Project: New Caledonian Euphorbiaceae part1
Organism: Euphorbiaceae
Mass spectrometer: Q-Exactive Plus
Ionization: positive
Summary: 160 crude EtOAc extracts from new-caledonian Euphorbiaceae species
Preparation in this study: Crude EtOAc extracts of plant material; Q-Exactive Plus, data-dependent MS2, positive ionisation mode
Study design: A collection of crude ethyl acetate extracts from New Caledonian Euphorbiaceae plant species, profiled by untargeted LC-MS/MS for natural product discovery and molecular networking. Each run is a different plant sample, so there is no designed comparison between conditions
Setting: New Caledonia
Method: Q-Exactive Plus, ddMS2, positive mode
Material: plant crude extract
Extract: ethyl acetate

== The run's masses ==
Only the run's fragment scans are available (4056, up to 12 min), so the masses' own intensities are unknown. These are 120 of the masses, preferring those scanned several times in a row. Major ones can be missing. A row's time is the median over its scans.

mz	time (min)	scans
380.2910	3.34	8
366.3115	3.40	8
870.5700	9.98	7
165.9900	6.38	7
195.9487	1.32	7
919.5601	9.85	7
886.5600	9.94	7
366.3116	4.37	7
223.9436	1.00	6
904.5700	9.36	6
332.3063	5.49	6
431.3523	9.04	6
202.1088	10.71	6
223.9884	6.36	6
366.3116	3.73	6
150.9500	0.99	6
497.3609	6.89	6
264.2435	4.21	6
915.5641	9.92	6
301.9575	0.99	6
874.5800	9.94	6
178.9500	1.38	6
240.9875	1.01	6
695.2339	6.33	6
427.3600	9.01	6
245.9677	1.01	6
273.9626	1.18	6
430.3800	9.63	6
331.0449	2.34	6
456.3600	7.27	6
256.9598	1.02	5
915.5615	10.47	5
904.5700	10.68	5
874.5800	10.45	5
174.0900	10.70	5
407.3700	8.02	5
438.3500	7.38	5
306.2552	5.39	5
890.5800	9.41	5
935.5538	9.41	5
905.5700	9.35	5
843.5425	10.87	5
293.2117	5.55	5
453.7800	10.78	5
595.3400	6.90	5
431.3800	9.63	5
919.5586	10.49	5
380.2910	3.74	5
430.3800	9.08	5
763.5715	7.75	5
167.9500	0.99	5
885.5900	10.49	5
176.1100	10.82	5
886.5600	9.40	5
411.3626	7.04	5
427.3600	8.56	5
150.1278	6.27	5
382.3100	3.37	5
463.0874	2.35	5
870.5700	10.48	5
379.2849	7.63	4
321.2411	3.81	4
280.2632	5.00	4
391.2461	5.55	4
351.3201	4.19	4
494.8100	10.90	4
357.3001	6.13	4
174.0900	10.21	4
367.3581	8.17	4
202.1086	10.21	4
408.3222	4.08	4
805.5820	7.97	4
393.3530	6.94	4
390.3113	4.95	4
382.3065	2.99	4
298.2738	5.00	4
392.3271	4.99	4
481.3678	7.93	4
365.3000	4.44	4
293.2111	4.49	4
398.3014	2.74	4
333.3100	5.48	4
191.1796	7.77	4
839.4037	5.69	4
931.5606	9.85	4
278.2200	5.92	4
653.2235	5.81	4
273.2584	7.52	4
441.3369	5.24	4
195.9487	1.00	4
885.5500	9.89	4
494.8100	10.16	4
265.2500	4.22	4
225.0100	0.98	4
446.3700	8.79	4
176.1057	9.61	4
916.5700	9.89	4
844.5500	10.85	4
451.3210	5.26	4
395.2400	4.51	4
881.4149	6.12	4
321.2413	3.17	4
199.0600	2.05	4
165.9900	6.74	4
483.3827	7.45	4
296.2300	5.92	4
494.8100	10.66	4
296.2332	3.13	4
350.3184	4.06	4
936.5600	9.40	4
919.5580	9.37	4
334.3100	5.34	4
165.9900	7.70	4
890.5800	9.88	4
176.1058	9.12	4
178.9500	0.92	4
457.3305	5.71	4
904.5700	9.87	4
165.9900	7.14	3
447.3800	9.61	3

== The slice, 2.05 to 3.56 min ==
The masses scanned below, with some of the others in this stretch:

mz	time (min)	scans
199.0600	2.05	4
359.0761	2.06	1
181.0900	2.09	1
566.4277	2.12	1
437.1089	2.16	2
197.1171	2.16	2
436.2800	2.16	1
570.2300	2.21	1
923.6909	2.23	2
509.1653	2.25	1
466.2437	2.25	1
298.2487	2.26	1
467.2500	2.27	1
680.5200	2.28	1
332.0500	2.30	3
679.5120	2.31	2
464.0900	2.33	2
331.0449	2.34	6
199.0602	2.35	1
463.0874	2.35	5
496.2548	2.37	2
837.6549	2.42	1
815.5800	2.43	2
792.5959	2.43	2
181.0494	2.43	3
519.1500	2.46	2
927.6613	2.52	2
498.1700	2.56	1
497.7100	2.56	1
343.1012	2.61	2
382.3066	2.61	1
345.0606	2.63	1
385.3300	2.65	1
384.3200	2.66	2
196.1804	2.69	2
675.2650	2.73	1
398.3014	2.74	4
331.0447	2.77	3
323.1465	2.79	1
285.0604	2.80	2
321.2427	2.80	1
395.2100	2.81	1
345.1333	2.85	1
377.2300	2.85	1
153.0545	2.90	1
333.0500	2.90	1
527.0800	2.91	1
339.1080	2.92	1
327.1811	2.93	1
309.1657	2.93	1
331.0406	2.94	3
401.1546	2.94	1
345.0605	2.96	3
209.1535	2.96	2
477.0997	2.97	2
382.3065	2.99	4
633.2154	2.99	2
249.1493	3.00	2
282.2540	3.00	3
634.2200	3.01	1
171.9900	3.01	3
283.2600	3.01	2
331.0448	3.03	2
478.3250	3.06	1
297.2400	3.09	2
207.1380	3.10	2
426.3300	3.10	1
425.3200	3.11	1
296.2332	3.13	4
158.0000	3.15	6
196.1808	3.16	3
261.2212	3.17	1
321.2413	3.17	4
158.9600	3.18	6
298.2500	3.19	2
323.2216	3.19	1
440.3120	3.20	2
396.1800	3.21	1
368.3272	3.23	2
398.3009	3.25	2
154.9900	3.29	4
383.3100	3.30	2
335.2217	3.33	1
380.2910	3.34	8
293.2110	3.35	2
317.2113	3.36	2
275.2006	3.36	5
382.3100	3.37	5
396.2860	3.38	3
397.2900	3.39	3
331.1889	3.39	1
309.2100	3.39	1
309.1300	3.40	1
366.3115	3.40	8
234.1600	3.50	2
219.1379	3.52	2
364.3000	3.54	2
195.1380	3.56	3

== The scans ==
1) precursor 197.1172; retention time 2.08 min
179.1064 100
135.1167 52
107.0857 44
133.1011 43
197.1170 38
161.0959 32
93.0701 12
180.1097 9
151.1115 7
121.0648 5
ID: [M+H]+, C11H16O3, O1C(=O)C=C2C(C)(C)CC(O)CC12C, Loliolide [level 2]. Class: Organoheterocyclic compounds > Benzofurans.
Peak assignments: 93.0701 C7H9+ (loss of C4H8O3); 107.0857 C8H11+ (loss of C3H6O3); 121.0648 C8H9O+ (loss of C3H8O2); 151.1115 C10H15O+ (loss of CH2O2); 161.0959 C11H13O+ (loss of 2 H2O); 179.1064 C11H15O2+ (loss of H2O); 197.1170 precursor

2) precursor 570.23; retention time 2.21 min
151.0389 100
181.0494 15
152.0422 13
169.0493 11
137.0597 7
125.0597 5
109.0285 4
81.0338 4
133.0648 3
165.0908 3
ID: No formula scored well. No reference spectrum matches.

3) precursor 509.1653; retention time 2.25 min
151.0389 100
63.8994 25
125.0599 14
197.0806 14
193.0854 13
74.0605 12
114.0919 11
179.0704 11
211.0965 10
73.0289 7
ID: Fragments with one fitting formula: 125.0599 C7H9O2+, 114.0919 C6H12NO+, 74.0605 C3H8NO+, 73.0289 C3H5O2+. No formula scored well. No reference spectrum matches.

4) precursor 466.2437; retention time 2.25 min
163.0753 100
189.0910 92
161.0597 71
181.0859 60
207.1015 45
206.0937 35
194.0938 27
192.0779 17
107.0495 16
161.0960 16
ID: Fragments with one fitting formula: 107.0495 C7H7O+. No formula scored well. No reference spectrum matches.

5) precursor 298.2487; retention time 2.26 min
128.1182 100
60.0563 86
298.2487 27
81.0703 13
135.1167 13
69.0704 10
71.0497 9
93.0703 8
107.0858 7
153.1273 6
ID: Fragments with one fitting formula: 128.1182 C6H14N3+, 107.0858 C8H11+, 93.0703 C7H9+, 81.0703 C6H9+, 71.0497 C4H7O+, 69.0704 C5H9+. No formula scored well. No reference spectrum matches.

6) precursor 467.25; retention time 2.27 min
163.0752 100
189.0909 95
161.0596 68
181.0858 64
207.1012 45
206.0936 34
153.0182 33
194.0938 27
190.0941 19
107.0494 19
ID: Fragments with one fitting formula: 107.0494 C7H7O+. No formula scored well. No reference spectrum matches.

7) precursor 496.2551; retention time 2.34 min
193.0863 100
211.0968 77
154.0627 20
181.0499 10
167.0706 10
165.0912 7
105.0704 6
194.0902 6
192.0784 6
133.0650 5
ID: Fragments with one fitting formula: 105.0704 C8H9+. No formula scored well. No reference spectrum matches.

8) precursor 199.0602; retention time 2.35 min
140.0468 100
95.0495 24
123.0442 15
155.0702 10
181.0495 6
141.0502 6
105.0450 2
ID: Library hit: Syringic acid; C9H10O5; [M+H]+; O=C(O)c1cc(OC)c(O)c(OC)c1. Compound class: Benzenoids / Benzene and substituted derivatives.
Peak assignments: 95.0495 C6H7O+ (loss of C3H4O4); 123.0442 C7H7O2+ (loss of C2H4O3); 140.0468 C7H8O3+•; 155.0702 C8H11O3+ (loss of CO2); 181.0495 C9H9O4+ (loss of H2O)

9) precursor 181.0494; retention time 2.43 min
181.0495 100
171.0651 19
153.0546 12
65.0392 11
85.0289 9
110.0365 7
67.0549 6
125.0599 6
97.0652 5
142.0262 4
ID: [M+H-H2O]+, C9H10O5, COc1cc(C(=O)O)cc(OC)c1O, Syringic acid [level 2]. Class: Benzenoids / Benzene and substituted derivatives.
Peak assignments: 65.0392 C5H5+ (loss of C4H4O4); 67.0549 C5H7+ (loss of C4H2O4); 85.0289 C4H5O2+ (loss of C5H4O2); 97.0652 C6H9O+ (loss of C3O3); 110.0365 C6H6O2+•; 125.0599 C7H9O2+ (loss of C2O2); 142.0262 C6H6O4+•; 153.0546 C8H9O3+ (loss of CO); 181.0495 precursor

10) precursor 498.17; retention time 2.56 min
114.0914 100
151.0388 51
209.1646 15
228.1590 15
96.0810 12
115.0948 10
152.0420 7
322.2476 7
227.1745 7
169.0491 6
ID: Fragments with one fitting formula: 96.0810 C6H10N+. No formula scored well. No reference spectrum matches.

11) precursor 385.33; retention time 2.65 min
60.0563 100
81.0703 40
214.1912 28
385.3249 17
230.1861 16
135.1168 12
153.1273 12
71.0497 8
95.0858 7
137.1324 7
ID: Fragments with one fitting formula: 137.1324 C10H17+, 95.0858 C7H11+, 81.0703 C6H9+, 71.0497 C4H7O+. No formula scored well. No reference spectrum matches.

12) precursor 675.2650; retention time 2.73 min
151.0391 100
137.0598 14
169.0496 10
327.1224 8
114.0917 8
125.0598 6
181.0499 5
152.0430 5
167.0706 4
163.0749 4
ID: Fragments with one fitting formula: 125.0598 C7H9O2+, 114.0917 C6H12NO+. No formula scored well. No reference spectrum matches.

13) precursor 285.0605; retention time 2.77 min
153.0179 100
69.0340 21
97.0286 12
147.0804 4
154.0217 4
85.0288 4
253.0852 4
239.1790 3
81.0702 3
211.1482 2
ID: Fragments with one fitting formula: 97.0286 C5H5O2+, 69.0340 C4H5O+. No formula scored well. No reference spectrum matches.

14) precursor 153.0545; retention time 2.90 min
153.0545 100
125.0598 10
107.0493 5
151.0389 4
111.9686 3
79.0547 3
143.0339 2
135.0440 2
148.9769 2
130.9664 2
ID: Level 3: C8H8O3 | [M+H]+ | Atranol or isomer | Cc1cc(O)c(C=O)c(O)c1.
Peak assignments: 79.0547 C6H7+ (loss of C2H2O3); 107.0493 C7H7O+ (loss of CH2O2); 125.0598 C7H9O2+ (loss of CO); 135.0440 C8H7O2+ (loss of H2O); 153.0545 precursor

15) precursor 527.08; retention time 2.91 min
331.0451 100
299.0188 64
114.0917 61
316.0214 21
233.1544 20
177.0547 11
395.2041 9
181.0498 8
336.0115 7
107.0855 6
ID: Fragments with one fitting formula: 114.0917 C6H12NO+, 107.0855 C8H11+. No formula scored well. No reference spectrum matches.

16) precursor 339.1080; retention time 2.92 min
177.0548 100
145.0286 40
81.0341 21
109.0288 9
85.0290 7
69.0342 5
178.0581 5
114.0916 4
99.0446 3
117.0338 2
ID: Fragments with one fitting formula: 109.0288 C6H5O2+, 85.0290 C4H5O2+, 81.0341 C5H5O+, 69.0342 C4H5O+. No formula scored well. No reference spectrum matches.

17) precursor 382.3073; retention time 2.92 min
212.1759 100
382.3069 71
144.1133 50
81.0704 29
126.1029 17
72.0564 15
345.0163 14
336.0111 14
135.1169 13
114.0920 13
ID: Fragments with one fitting formula: 144.1133 C6H14N3O+, 114.0920 C6H12NO+, 81.0704 C6H9+. No formula scored well. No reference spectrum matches.

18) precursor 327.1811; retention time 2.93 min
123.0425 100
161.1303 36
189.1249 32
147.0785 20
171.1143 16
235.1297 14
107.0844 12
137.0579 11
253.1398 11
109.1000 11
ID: No formula scored well. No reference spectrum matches.

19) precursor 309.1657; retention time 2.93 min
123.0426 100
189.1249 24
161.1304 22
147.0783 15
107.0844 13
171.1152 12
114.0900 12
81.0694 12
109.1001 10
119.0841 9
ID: Fragments with one fitting formula: 81.0694 C6H9+. No formula scored well. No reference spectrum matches.

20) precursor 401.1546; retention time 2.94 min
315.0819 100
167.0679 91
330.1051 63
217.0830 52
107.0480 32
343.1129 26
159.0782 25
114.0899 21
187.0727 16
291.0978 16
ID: No formula scored well. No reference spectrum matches.

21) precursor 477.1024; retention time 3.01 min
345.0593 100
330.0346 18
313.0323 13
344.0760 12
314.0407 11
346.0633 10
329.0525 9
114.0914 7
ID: Fragments with one fitting formula: 114.0914 C6H12NO+. No formula scored well. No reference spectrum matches.

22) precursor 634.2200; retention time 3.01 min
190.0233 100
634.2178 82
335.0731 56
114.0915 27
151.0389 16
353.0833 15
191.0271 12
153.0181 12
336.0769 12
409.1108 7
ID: C29H38NaO14+; most likely C29H38O14 as [M+Na]+. No structure assigned. What was isolated is the M+1 isotope of that ion. Confidence 0.88.

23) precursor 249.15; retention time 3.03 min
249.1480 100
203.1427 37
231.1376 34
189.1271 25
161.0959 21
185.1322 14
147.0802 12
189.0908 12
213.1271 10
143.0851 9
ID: Formula C15H20O3, ion [M+H]+. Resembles Terrecyclic Acid (C=C1C(=O)CC2C3CCC(C(=O)O)C12CC3(C)C) but not peak for peak; possibly an isomer. Could also be Damsin (C=C1C(=O)OC2C1CCC(C)C1CCC(=O)C12C). Class: Lipids and lipid-like molecules > Prenol lipids.
Peak assignments: 143.0851 C11H11+ (loss of C4H10O3); 147.0802 C10H11O+ (loss of C5H10O2); 161.0959 C11H13O+ (loss of C4H8O2); 185.1322 C14H17+ (loss of CH2O2 + H2O); 189.1271 C13H17O+ (loss of C2H4O2); 203.1427 C14H19O+ (loss of CH2O2); 213.1271 C15H17O+ (loss of 2 H2O); 231.1376 C15H19O2+ (loss of H2O); 249.1480 precursor

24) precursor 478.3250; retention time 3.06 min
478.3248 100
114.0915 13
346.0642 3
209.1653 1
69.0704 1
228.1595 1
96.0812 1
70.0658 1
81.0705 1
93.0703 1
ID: Fragments with one fitting formula: 114.0915 C6H12NO+, 96.0812 C6H10N+, 93.0703 C7H9+, 81.0705 C6H9+, 70.0658 C4H8N+, 69.0704 C5H9+. No formula scored well. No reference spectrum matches.

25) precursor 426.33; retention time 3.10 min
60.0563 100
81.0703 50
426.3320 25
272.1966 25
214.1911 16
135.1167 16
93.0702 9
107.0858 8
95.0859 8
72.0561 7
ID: Fragments with one fitting formula: 107.0858 C8H11+, 95.0859 C7H11+, 93.0702 C7H9+, 81.0703 C6H9+. No formula scored well. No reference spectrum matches.

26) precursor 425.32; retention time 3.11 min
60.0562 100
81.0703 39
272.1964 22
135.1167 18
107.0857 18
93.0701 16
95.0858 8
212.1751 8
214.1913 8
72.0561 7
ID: C23H42N3O4+; most likely C23H41N3O4 as [M+H]+. No structure assigned. Confidence 0.73. Class: Prenol lipids. What was isolated is the M+1 isotope of that ion.

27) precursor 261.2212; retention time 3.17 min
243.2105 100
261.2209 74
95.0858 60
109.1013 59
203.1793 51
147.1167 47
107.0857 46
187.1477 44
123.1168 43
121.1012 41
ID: FA 18:3, C18H30O2, [M+H-H2O]+ (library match). Belongs to fatty acid.
Peak assignments: 95.0858 C7H11+ (loss of C11H18O); 107.0857 C8H11+ (loss of C10H18O); 109.1013 C8H13+ (loss of C10H16O); 147.1167 C11H15+ (loss of C7H14O); 187.1477 C14H19+ (loss of C4H10O); 203.1793 C15H23+ (loss of C3H6O); 243.2105 C18H27+ (loss of H2O); 261.2209 precursor

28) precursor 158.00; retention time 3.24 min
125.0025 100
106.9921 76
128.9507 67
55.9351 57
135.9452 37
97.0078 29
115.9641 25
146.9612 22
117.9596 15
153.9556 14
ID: Likely inorganic or metal-containing ion. Confidence 0.80.

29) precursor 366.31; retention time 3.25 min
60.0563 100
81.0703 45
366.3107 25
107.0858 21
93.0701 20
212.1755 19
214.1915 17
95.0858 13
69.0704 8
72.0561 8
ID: Fragments with one fitting formula: 107.0858 C8H11+, 95.0858 C7H11+, 93.0701 C7H9+, 81.0703 C6H9+, 69.0704 C5H9+. No formula scored well. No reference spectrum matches.

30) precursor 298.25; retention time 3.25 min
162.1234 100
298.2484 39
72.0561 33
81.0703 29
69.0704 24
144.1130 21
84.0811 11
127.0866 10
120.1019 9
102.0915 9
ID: Fragments with one fitting formula: 162.1234 C6H16N3O2+, 144.1130 C6H14N3O+, 120.1019 C5H14NO2+, 102.0915 C5H12NO+, 84.0811 C5H10N+, 81.0703 C6H9+, 69.0704 C5H9+. No formula scored well. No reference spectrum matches.

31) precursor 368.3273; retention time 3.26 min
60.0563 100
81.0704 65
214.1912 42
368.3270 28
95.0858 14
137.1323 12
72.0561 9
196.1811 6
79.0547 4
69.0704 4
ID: Fragments with one fitting formula: 137.1323 C10H17+, 95.0858 C7H11+, 81.0704 C6H9+. No formula scored well. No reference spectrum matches.

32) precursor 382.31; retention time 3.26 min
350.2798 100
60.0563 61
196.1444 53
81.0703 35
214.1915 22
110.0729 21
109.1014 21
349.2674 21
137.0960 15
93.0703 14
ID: Fragments with one fitting formula: 109.1014 C8H13+, 93.0703 C7H9+, 81.0703 C6H9+. No formula scored well. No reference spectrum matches.

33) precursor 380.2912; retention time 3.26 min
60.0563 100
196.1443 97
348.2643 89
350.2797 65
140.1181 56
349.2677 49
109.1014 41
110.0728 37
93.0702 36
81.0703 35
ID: Fragments with one fitting formula: 140.1181 C7H14N3+, 109.1014 C8H13+, 93.0702 C7H9+, 81.0703 C6H9+. No formula scored well. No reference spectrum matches.

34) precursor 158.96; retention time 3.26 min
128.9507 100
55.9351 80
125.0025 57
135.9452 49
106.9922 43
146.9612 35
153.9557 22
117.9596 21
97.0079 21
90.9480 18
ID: Likely inorganic or metal-containing ion. Confidence 0.80.

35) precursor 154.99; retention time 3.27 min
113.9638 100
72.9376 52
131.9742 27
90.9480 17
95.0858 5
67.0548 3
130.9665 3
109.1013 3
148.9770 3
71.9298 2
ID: Likely inorganic or metal-containing ion. Confidence 0.80.

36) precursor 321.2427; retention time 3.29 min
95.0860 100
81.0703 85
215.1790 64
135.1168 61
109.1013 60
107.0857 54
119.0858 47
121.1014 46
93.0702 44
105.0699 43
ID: [M+H]+ of C20H32O3; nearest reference CC1=CCC(C(C)(C)O)CCC(C)=CCCC(C(=O)O)=CCC1, or a close isomer. Compound class: Lipids and lipid-like molecules > Prenol lipids.
Peak assignments: 81.0703 C6H9+; 93.0702 C7H9+; 95.0860 C7H11+; 105.0699 C8H9+; 107.0857 C8H11+; 109.1013 C8H13+; 119.0858 C9H11+; 215.1790 C16H23+ (loss of C4H10O3)

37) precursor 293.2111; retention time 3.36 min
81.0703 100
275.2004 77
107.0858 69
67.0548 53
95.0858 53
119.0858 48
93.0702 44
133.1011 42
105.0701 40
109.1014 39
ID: FA 18:2;O3, C18H32O5, [M+H-2H2O]+ (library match). Only the carbons, unsaturation and extra oxygens of the chain are known.
Peak assignments: 67.0548 C5H7+; 81.0703 C6H9+; 93.0702 C7H9+; 95.0858 C7H11+ (loss of C11H18O3); 105.0701 C8H9+ (loss of C10H20O3); 107.0858 C8H11+ (loss of C10H18O3); 109.1014 C8H13+ (loss of C10H16O3); 119.0858 C9H11+ (loss of C9H18O3); 275.2004 C18H27O2+ (loss of H2O)

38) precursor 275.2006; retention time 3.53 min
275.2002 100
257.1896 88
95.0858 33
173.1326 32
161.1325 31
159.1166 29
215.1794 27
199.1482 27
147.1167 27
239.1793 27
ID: [M+H]+ of C18H26O2. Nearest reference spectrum (5alpha)-Estrane-3,17-dione, CC12CCC3C4CCC(=O)CC4CCC3C1CCC2=O; the fit is partial, so an isomer is as likely. Ambiguous: Nandrolone (CC12CCC3C4CCC(=O)C=C4CCC3C1CCC2O) fits too.
Peak assignments: 95.0858 C7H11+ (loss of C11H16O2); 147.1167 C11H15+ (loss of C7H12O2); 159.1166 C12H15+ (loss of C6H12O2); 161.1325 C12H17+ (loss of C6H10O2); 173.1326 C13H17+ (loss of C5H10O2); 199.1482 C15H19+ (loss of C3H8O2); 215.1794 C16H23+ (loss of C2H4O2); 239.1793 C18H23+ (loss of 2 H2O); 257.1896 C18H25O+ (loss of H2O); 275.2002 precursor

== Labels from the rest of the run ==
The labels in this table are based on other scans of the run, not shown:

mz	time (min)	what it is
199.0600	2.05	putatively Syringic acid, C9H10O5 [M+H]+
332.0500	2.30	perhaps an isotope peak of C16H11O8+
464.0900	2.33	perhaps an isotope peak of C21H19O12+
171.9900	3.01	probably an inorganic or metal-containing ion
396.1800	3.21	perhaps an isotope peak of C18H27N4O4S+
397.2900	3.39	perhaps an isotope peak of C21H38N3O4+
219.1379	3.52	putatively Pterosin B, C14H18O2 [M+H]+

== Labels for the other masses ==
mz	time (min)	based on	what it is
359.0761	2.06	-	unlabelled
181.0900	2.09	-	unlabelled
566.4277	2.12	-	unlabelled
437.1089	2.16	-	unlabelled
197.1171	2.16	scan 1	putatively Loliolide, C11H16O3 [M+H]+
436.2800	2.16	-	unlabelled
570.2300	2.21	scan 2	unlabelled
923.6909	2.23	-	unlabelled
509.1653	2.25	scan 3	unlabelled
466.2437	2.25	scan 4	unlabelled
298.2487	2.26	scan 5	unlabelled
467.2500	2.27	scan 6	unlabelled
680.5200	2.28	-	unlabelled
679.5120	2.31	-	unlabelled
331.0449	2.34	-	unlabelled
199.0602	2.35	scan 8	putatively Syringic acid, C9H10O5 [M+H]+
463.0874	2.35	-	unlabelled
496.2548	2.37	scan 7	unlabelled
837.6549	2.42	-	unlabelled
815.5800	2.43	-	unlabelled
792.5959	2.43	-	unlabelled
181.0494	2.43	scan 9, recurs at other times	putatively Syringic acid, C9H10O5 [M+H-H2O]+ (perhaps background, or a peak's tail)
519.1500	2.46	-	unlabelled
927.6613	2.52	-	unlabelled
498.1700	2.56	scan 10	unlabelled
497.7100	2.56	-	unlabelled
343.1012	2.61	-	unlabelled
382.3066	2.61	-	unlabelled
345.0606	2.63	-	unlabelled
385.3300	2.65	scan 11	unlabelled
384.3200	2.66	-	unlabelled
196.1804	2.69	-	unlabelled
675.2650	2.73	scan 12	unlabelled
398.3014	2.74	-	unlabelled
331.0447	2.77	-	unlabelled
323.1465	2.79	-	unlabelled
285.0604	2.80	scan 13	unlabelled
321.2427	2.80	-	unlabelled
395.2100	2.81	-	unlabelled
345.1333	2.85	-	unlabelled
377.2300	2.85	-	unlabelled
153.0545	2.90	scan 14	tentatively Atranol or an isomer, C8H8O3 [M+H]+
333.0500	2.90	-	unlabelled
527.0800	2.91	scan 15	unlabelled
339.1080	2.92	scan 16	unlabelled
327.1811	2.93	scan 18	unlabelled
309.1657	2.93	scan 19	unlabelled
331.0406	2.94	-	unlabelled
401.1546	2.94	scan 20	unlabelled
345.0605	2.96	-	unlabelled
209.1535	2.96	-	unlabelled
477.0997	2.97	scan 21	unlabelled
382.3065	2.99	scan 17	unlabelled
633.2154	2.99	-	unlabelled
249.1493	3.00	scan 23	tentatively Terrecyclic Acid or an isomer, C15H20O3 [M+H]+
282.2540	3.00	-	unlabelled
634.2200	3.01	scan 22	perhaps an isotope peak of C29H38NaO14+
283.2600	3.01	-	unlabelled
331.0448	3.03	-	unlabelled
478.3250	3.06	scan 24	unlabelled
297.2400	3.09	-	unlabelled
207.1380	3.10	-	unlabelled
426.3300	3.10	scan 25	unlabelled
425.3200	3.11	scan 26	perhaps an isotope peak of C23H42N3O4+
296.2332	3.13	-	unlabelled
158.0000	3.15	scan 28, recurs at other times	probably an inorganic or metal-containing ion (perhaps background, or a peak's tail)
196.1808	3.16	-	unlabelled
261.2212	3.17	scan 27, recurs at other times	putatively FA 18:3, C18H30O2 [M+H-H2O]+ (perhaps background, or a peak's tail)
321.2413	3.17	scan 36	tentatively CC1=CCC(C(C)(C)O)CCC(C)=CCCC(C(=O)O)=CCC1 or an isomer, C20H32O3 [M+H]+
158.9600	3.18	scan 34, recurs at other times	probably an inorganic or metal-containing ion (perhaps background, or a peak's tail)
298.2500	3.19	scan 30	unlabelled
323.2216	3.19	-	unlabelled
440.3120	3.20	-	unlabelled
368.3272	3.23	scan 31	unlabelled
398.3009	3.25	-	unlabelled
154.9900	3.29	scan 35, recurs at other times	probably an inorganic or metal-containing ion (perhaps background, or a peak's tail)
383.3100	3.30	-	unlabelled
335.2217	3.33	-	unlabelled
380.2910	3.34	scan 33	unlabelled
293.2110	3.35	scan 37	putatively FA 18:2;O3, C18H32O5 [M+H-2H2O]+
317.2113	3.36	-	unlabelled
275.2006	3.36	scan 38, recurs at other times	tentatively (5alpha)-Estrane-3,17-dione or an isomer, C18H26O2 [M+H]+ (perhaps background, or a peak's tail)
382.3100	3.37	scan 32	unlabelled
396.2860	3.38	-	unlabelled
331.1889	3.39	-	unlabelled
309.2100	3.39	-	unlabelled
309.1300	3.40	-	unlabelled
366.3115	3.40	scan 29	unlabelled
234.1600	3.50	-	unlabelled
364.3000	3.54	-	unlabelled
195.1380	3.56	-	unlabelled